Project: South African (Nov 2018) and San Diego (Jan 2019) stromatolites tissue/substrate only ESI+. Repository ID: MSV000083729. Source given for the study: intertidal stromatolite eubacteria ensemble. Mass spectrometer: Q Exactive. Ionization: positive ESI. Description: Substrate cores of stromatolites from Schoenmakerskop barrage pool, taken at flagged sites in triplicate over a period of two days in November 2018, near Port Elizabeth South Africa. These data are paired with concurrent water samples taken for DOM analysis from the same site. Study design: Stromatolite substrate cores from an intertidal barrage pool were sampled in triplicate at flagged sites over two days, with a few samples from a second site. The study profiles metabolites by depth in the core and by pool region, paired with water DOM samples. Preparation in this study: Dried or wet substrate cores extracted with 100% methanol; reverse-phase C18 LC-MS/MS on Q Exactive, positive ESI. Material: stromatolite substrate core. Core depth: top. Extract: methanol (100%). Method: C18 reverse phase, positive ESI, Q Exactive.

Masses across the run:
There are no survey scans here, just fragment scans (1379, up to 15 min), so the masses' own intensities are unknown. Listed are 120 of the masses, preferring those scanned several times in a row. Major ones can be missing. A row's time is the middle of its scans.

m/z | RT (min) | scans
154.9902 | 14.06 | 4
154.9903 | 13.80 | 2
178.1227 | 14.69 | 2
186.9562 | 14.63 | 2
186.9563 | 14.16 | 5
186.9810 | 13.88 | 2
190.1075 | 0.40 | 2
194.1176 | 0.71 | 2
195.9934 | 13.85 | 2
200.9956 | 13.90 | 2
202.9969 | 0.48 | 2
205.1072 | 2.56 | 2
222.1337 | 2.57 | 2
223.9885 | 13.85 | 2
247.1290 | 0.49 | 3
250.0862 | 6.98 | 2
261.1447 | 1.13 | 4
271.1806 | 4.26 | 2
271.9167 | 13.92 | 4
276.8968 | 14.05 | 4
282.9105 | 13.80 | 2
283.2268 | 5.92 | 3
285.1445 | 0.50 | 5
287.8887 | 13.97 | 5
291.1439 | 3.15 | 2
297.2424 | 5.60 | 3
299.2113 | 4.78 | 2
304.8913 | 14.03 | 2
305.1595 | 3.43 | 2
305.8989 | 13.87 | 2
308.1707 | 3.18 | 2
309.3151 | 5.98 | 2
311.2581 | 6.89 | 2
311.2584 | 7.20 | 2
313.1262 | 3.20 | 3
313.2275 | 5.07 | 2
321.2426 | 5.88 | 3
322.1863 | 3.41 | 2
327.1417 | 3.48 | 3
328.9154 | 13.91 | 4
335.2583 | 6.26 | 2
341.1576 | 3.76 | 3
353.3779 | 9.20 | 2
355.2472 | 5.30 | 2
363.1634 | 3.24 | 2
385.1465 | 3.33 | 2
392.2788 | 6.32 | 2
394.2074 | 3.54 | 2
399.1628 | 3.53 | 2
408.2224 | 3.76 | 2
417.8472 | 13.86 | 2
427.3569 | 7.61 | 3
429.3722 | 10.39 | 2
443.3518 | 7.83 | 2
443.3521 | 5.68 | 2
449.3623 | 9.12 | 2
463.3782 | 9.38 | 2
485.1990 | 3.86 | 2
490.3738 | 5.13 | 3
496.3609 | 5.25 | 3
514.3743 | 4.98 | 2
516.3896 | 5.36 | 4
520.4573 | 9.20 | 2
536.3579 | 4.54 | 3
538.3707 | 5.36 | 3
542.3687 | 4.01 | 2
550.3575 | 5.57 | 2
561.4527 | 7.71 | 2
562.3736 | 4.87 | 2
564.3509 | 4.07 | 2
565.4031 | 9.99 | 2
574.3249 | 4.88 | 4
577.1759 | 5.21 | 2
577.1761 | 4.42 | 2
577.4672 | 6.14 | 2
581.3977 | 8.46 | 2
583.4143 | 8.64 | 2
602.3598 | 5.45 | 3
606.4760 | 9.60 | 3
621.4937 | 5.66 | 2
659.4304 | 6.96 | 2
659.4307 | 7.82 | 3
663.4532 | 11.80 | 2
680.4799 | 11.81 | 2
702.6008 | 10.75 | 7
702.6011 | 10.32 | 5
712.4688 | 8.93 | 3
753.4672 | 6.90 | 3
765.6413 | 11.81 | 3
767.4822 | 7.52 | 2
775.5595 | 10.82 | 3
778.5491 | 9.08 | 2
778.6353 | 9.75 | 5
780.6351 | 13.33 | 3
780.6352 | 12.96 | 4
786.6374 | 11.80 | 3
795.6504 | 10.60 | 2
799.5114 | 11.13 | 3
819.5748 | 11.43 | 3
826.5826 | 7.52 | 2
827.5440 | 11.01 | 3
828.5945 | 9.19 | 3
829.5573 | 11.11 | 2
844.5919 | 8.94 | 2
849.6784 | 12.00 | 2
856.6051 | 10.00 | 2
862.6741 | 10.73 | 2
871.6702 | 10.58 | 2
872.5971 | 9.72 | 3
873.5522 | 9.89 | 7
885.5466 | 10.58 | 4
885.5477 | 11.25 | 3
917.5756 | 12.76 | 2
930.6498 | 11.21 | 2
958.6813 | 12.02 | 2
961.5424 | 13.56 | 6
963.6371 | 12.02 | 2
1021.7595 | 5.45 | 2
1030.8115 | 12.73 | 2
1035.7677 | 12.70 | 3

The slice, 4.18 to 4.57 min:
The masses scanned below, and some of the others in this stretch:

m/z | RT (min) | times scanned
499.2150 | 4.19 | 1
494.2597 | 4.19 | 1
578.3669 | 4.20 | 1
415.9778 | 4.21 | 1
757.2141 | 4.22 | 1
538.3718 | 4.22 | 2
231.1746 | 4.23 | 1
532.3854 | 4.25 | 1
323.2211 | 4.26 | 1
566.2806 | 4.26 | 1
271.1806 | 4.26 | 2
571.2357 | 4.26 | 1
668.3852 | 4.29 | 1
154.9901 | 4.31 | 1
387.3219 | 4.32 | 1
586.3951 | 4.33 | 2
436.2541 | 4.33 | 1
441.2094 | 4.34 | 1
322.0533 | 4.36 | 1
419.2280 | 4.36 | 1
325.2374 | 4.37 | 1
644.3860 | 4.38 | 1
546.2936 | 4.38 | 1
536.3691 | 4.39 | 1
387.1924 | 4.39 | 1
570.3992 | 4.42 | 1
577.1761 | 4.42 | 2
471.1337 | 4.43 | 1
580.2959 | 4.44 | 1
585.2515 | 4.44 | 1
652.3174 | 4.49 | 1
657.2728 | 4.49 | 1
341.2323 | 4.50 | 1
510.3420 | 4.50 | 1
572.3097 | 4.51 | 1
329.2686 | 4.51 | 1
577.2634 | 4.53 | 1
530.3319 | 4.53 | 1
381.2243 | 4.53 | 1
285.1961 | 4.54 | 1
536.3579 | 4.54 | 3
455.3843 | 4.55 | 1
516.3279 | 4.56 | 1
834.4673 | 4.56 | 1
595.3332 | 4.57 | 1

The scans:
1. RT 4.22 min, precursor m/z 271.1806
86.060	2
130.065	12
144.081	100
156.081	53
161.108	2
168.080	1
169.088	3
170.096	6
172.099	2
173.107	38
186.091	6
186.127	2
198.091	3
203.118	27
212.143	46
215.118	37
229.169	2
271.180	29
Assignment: Likely formula C17H22N2O ([M+H]+, ion C17H23N2O+). Class: Indoles and derivatives.
Chance of each structure for C17H22N2O [M+H]+:
  N-[2-[2-(3-methylbut-2-enyl)-1H-indol-3-yl]ethyl]acetamide, CC(=O)NCCc1c(CC=C(C)C)[nH]c2ccccc12, p=17%
  Brocaeloid C, C=CC(C)(C)c1[nH]c2ccccc2c1CCNC(C)=O, p=5%
  not listed, p=78%

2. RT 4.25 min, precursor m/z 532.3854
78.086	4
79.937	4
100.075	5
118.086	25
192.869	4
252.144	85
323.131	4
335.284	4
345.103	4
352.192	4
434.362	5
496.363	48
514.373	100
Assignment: Neutral losses: H2O to 514.373, 2 H2O to 496.363. [M+H]+ of C28H53NO8; best candidate, uncertain: Thermolide E, CC(O)CC(O)C(C)C(O)C(C)CC(C)C1OC(=O)C(C(C)C)NC(=O)CC(O)CC(O)C(C)CC1C.
Chance of each structure for C28H53NO8 [M+H]+:
  Thermolide E, CC(O)CC(O)C(C)C(O)C(C)CC(C)C1OC(=O)C(C(C)C)NC(=O)CC(O)CC(O)C(C)CC1C, p=56%
  not listed, p=44%

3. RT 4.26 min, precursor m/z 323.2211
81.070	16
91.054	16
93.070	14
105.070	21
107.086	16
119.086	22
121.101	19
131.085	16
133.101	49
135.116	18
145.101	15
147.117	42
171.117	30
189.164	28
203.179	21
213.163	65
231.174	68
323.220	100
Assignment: Ion formula C19H31O4+; adduct and structure open.

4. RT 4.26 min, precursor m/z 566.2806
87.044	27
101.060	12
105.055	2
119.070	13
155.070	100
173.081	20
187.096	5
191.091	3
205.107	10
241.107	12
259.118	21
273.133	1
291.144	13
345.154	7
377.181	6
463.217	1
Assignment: Likely formula C25H40O13 ([M+NH4]+, ion C25H44NO13+). Class: Carboxylic acids and derivatives.
Chance of each structure for C25H40O13 [M+NH4]+:
  COC(=O)CC(C)OC(=O)CC(C)OC(=O)CC(C)OC(=O)CC(C)OC(=O)CC(C)OC(=O)CC(C)O (in silico), p=16%
  not listed, p=84%

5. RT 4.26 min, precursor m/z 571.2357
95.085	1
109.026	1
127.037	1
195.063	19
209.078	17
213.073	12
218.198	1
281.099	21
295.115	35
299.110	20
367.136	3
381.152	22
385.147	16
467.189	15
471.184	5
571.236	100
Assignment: Comes out with scan 4, and together they fit one molecule, C25H40O13, as [M+NH4]+ there and [M+Na]+ here. The ion is then C25H40NaO13+.
Chance of each structure for C25H40O13 [M+Na]+:
  COC(=O)CC(C)OC(=O)CC(C)OC(=O)CC(C)OC(=O)CC(C)OC(=O)CC(C)OC(=O)CC(C)O (in silico), p=18%
  CCC(O)C(=O)OC(CC)C(=O)OC(CC)C(=O)OC(CC)C(=O)OC(CC)C(=O)OC(CC)C(=O)OC, p=4%
  not listed, p=78%

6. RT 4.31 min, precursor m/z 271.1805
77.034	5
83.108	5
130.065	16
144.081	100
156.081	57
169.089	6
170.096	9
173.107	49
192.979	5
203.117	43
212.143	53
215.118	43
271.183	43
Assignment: Likely formula C17H22N2O ([M+H]+, ion C17H23N2O+). Class: Indoles and derivatives.
Chance of each structure for C17H22N2O [M+H]+:
  N-[2-[2-(3-methylbut-2-enyl)-1H-indol-3-yl]ethyl]acetamide, CC(=O)NCCc1c(CC=C(C)C)[nH]c2ccccc12, p=17%
  Brocaeloid C, C=CC(C)(C)c1[nH]c2ccccc2c1CCNC(C)=O, p=5%
  not listed, p=78%

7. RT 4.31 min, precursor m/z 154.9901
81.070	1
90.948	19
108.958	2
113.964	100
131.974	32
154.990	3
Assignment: Reads as inorganic or metal-containing ion.

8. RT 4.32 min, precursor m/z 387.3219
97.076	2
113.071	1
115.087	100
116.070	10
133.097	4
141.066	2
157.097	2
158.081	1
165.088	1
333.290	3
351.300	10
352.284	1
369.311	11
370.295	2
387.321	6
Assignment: Neutral losses: H2O to 369.311, 2 H2O to 351.300. [M+H]+ of C21H42N2O4; a weak lead is 3-hydroxyhexadecanoyl ornithine, CCCCCCCCCCCCCC(O)CC(=O)NC(CCCN)C(=O)O or something close to it. Class: Carboxylic acids and derivatives.

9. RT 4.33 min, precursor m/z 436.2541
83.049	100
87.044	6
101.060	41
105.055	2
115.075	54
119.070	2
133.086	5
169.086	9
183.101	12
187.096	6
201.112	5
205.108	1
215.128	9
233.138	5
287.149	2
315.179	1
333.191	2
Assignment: Likely formula C20H34O9 ([M+NH4]+, ion C20H38NO9+).

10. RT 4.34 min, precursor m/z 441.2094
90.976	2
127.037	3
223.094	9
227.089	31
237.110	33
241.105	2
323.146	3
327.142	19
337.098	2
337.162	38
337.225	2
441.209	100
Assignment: Appears at about the same time as scan 9, and the two masses fit one molecule, C20H34O9, as [M+NH4]+ there and [M+Na]+ here. That would make the ion C20H34NaO9+.

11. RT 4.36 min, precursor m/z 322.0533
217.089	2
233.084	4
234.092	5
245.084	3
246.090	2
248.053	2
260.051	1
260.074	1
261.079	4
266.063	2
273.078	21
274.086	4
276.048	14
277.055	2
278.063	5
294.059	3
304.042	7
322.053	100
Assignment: Likely formula C18H11NO3S ([M+H]+, ion C18H12NO3S+).

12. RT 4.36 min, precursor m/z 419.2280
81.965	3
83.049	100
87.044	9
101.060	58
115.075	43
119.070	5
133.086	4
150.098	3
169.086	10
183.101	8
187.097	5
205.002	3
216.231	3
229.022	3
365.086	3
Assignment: Comes out with scan 9, and together they fit one molecule, C20H34O9, as [M+NH4]+ there and [M+H]+ here. So this ion is probably C20H35O9+.

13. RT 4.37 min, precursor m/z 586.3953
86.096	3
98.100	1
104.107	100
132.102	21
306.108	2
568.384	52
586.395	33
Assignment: Neutral losses: H2O to 568.384. Small ions: 104.107 C5H14NO+. Tentative formulas, best first: C31H56NO9+, score 0.86. The first would be C31H55NO9 as [M+H]+.

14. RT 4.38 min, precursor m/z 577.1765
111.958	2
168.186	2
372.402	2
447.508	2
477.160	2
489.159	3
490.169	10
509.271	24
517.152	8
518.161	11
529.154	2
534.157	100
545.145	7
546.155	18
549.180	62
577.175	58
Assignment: Neutral losses: CO to 549.180. Ion formula probably C37H25N2O5+. This ion alone may not settle the call.

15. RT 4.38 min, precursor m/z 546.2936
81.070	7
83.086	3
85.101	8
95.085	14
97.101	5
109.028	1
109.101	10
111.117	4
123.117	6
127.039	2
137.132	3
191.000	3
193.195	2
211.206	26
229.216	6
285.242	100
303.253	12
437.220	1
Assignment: Tentatively the lipid SQMG 14:0 (C23H44O11S, [M+NH4]+).

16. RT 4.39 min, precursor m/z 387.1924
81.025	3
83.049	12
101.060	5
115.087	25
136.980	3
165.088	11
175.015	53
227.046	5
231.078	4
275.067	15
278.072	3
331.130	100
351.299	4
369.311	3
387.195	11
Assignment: Neutral losses: C4H8 to 331.130. Ion formula probably C21H27N2O5+. This scan alone may not settle the call.

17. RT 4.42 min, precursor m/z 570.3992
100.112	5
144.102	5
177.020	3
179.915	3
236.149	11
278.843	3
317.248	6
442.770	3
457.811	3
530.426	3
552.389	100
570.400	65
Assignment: Formula only (level 4): C31H55NO8, [M+H]+.

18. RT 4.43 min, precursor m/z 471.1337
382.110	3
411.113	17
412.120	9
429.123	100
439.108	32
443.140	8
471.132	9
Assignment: Neutral losses: CH4O to 439.108, C2H2O to 429.123, C2H4O2 to 411.113. Tentative formulas, best first: C17H27O15+, score 0.66; C21H29O8P2+, score 0.16; C30H19N2O4+, score 0.13. The first would be C17H26O15 as [M+H]+.

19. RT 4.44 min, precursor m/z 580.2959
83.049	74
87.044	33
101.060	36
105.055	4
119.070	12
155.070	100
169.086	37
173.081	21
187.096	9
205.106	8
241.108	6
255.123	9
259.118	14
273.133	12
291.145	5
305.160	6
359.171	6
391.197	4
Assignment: Likely formula C26H42O13 ([M+NH4]+, ion C26H46NO13+). Class: Carboxylic acids and derivatives.

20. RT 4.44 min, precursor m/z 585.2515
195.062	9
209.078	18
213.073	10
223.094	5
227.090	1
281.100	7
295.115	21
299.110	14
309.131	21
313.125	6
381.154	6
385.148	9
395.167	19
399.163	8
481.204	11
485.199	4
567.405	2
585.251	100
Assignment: Appears at about the same time as scan 19, and together they fit one molecule, C26H42O13, as [M+NH4]+ there and [M+Na]+ here. The ion is then C26H42NaO13+.

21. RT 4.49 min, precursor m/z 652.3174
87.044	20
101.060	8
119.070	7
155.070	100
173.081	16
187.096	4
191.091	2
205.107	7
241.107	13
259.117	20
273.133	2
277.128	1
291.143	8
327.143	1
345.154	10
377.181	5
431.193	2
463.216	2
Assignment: Likely formula C29H46O15 ([M+NH4]+, ion C29H50NO15+). Class: Carboxylic acids and derivatives.
Chance of each structure for C29H46O15 [M+NH4]+:
  COC(=O)CC(C)OC(=O)CC(C)OC(=O)CC(C)OC(=O)CC(C)OC(=O)CC(C)OC(=O)CC(C)OC(=O)CC(C)O (in silico), p=15%
  not listed, p=85%

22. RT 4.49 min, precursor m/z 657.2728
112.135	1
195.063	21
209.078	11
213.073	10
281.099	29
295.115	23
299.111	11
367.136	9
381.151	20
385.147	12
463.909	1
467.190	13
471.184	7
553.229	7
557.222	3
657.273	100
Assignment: Appears at about the same time as scan 21, and the two masses fit one molecule, C29H46O15, as [M+NH4]+ there and [M+Na]+ here. The ion is then C29H46NaO15+.
Chance of each structure for C29H46O15 [M+Na]+:
  COC(=O)CC(C)OC(=O)CC(C)OC(=O)CC(C)OC(=O)CC(C)OC(=O)CC(C)OC(=O)CC(C)OC(=O)CC(C)O (in silico), p=18%
  not listed, p=82%

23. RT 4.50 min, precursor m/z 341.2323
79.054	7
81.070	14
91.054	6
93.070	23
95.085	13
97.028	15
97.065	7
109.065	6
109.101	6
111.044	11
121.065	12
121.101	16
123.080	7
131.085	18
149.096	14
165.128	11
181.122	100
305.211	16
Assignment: Ion formula C19H33O5+; adduct and structure open.

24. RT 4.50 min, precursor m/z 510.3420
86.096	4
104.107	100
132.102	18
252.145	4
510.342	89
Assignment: Likely LDGCC 18:4, CCC=CCC=CCC=CCC=CCCCCC(=O)OCC(O)COC(OCC[N+](C)(C)C)C(=O)[O-] or a close isomer (C28H47NO7, [M+H]+).

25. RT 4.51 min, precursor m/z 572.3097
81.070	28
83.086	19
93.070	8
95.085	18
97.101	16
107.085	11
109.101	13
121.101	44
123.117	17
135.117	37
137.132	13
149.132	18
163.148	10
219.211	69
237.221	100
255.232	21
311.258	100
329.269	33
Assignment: Likely the lipid SQMG 16:1 (C25H46O11S, [M+NH4]+).

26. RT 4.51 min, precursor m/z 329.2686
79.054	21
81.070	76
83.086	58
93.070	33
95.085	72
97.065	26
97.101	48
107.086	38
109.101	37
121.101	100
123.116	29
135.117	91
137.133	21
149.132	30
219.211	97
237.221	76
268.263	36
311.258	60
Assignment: Ion formula C19H37O4+; adduct and structure open. Class: Glycerolipids.

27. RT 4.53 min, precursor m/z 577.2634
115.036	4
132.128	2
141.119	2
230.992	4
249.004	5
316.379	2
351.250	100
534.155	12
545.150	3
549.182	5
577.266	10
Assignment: Elutes with scan 25, and together they fit one molecule, C25H46O11S, as [M+NH4]+ there and [M+Na]+ here. Tentatively the lipid SQMG 16:1 (C25H46O11S, [M+Na]+).

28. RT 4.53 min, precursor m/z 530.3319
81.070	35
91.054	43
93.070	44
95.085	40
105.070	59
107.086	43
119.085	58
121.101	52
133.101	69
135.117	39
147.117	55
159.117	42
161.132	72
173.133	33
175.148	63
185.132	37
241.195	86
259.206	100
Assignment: Likely formula C27H44O9 ([M+NH4]+, ion C27H48NO9+).

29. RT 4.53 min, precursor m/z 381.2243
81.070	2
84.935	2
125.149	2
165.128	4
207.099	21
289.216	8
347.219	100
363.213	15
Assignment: Neutral losses: H2O to 363.213. Ion formula probably C19H34NaO6+. This ion alone may not settle the call.

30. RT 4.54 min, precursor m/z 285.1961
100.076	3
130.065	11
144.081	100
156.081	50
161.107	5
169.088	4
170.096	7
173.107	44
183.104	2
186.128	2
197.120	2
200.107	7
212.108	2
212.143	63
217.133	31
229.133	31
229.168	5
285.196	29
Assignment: Likely formula C18H24N2O ([M+H]+, ion C18H25N2O+). Class: Indoles and derivatives.

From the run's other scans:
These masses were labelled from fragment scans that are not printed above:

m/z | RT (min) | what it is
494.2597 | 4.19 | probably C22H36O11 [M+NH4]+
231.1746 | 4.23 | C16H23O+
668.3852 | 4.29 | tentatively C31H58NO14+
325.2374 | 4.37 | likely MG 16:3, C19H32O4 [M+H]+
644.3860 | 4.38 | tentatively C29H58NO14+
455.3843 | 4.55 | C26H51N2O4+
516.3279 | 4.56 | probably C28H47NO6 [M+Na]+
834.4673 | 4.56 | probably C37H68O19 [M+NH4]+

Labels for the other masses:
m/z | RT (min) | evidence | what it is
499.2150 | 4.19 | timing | probably [M+Na]+ of the molecule that gives 494.2597 (C22H36O11)
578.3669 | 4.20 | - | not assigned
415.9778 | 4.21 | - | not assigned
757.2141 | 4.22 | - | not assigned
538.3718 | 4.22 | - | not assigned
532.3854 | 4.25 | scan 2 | tentatively Thermolide E, C28H53NO8 [M+H]+
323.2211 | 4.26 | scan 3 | C19H31O4+
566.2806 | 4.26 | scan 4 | probably C25H40O13 [M+NH4]+
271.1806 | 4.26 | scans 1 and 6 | probably C17H22N2O [M+H]+
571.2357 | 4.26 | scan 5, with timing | probably [M+Na]+ of the molecule that gives 566.2806 (C25H40O13)
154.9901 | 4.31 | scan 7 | probably an inorganic or metal-containing ion
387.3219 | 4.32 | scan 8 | tentatively 3-hydroxyhexadecanoyl ornithine or an isomer, C21H42N2O4 [M+H]+
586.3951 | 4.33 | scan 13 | not assigned
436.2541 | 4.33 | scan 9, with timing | probably [M+NH4]+ of the molecule that gives 419.2280 (C20H34O9)
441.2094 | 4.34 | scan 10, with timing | probably [M+Na]+ of the molecule that gives 419.2280 (C20H34O9)
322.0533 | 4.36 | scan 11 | probably C18H11NO3S [M+H]+
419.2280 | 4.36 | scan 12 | probably C20H34O9 [M+H]+
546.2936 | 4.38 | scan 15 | tentatively SQMG 14:0, C23H44O11S [M+NH4]+
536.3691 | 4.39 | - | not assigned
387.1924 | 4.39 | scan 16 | tentatively C21H27N2O5+
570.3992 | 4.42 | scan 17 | probably C31H55NO8 [M+H]+
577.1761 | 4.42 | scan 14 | tentatively C37H25N2O5+
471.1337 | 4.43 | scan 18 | not assigned
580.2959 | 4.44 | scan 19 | probably C26H42O13 [M+NH4]+
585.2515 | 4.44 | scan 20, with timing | probably [M+Na]+ of the molecule that gives 580.2959 (C26H42O13)
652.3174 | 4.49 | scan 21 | probably C29H46O15 [M+NH4]+
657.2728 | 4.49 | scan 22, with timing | probably [M+Na]+ of the molecule that gives 652.3174 (C29H46O15)
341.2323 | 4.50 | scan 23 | C19H33O5+
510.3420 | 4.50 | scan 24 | likely LDGCC 18:4 or an isomer, C28H47NO7 [M+H]+
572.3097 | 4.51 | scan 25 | likely SQMG 16:1, C25H46O11S [M+NH4]+
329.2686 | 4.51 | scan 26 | C19H37O4+
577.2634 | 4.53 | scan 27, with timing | probably [M+Na]+ of the molecule that gives 572.3097 (likely SQMG 16:1)
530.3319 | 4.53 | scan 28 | probably C27H44O9 [M+NH4]+
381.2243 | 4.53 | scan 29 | tentatively C19H34NaO6+
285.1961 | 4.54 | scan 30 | probably C18H24N2O [M+H]+
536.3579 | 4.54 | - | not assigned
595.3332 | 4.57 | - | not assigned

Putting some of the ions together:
- At 4.19 min, 2 masses probably come from one molecule, C22H36O11: 494.2597 [M+NH4]+ and 499.2150 [M+Na]+.
- At 4.26 min, 2 masses probably come from one molecule, C25H40O13: 566.2806 [M+NH4]+ and 571.2357 [M+Na]+.
- At 4.36 min, 3 masses probably come from one molecule, C20H34O9: 419.2280 [M+H]+, 441.2094 [M+Na]+ and 436.2541 [M+NH4]+.
- At 4.44 min, 2 masses probably come from one molecule, C26H42O13: 580.2959 [M+NH4]+ and 585.2515 [M+Na]+.
- At 4.49 min, 2 masses probably come from one molecule, C29H46O15: 652.3174 [M+NH4]+ and 657.2728 [M+Na]+.
- At 4.51 min, 2 masses probably come from one molecule, likely SQMG 16:1 (C25H46O11S): 572.3097 [M+NH4]+ and 577.2634 [M+Na]+.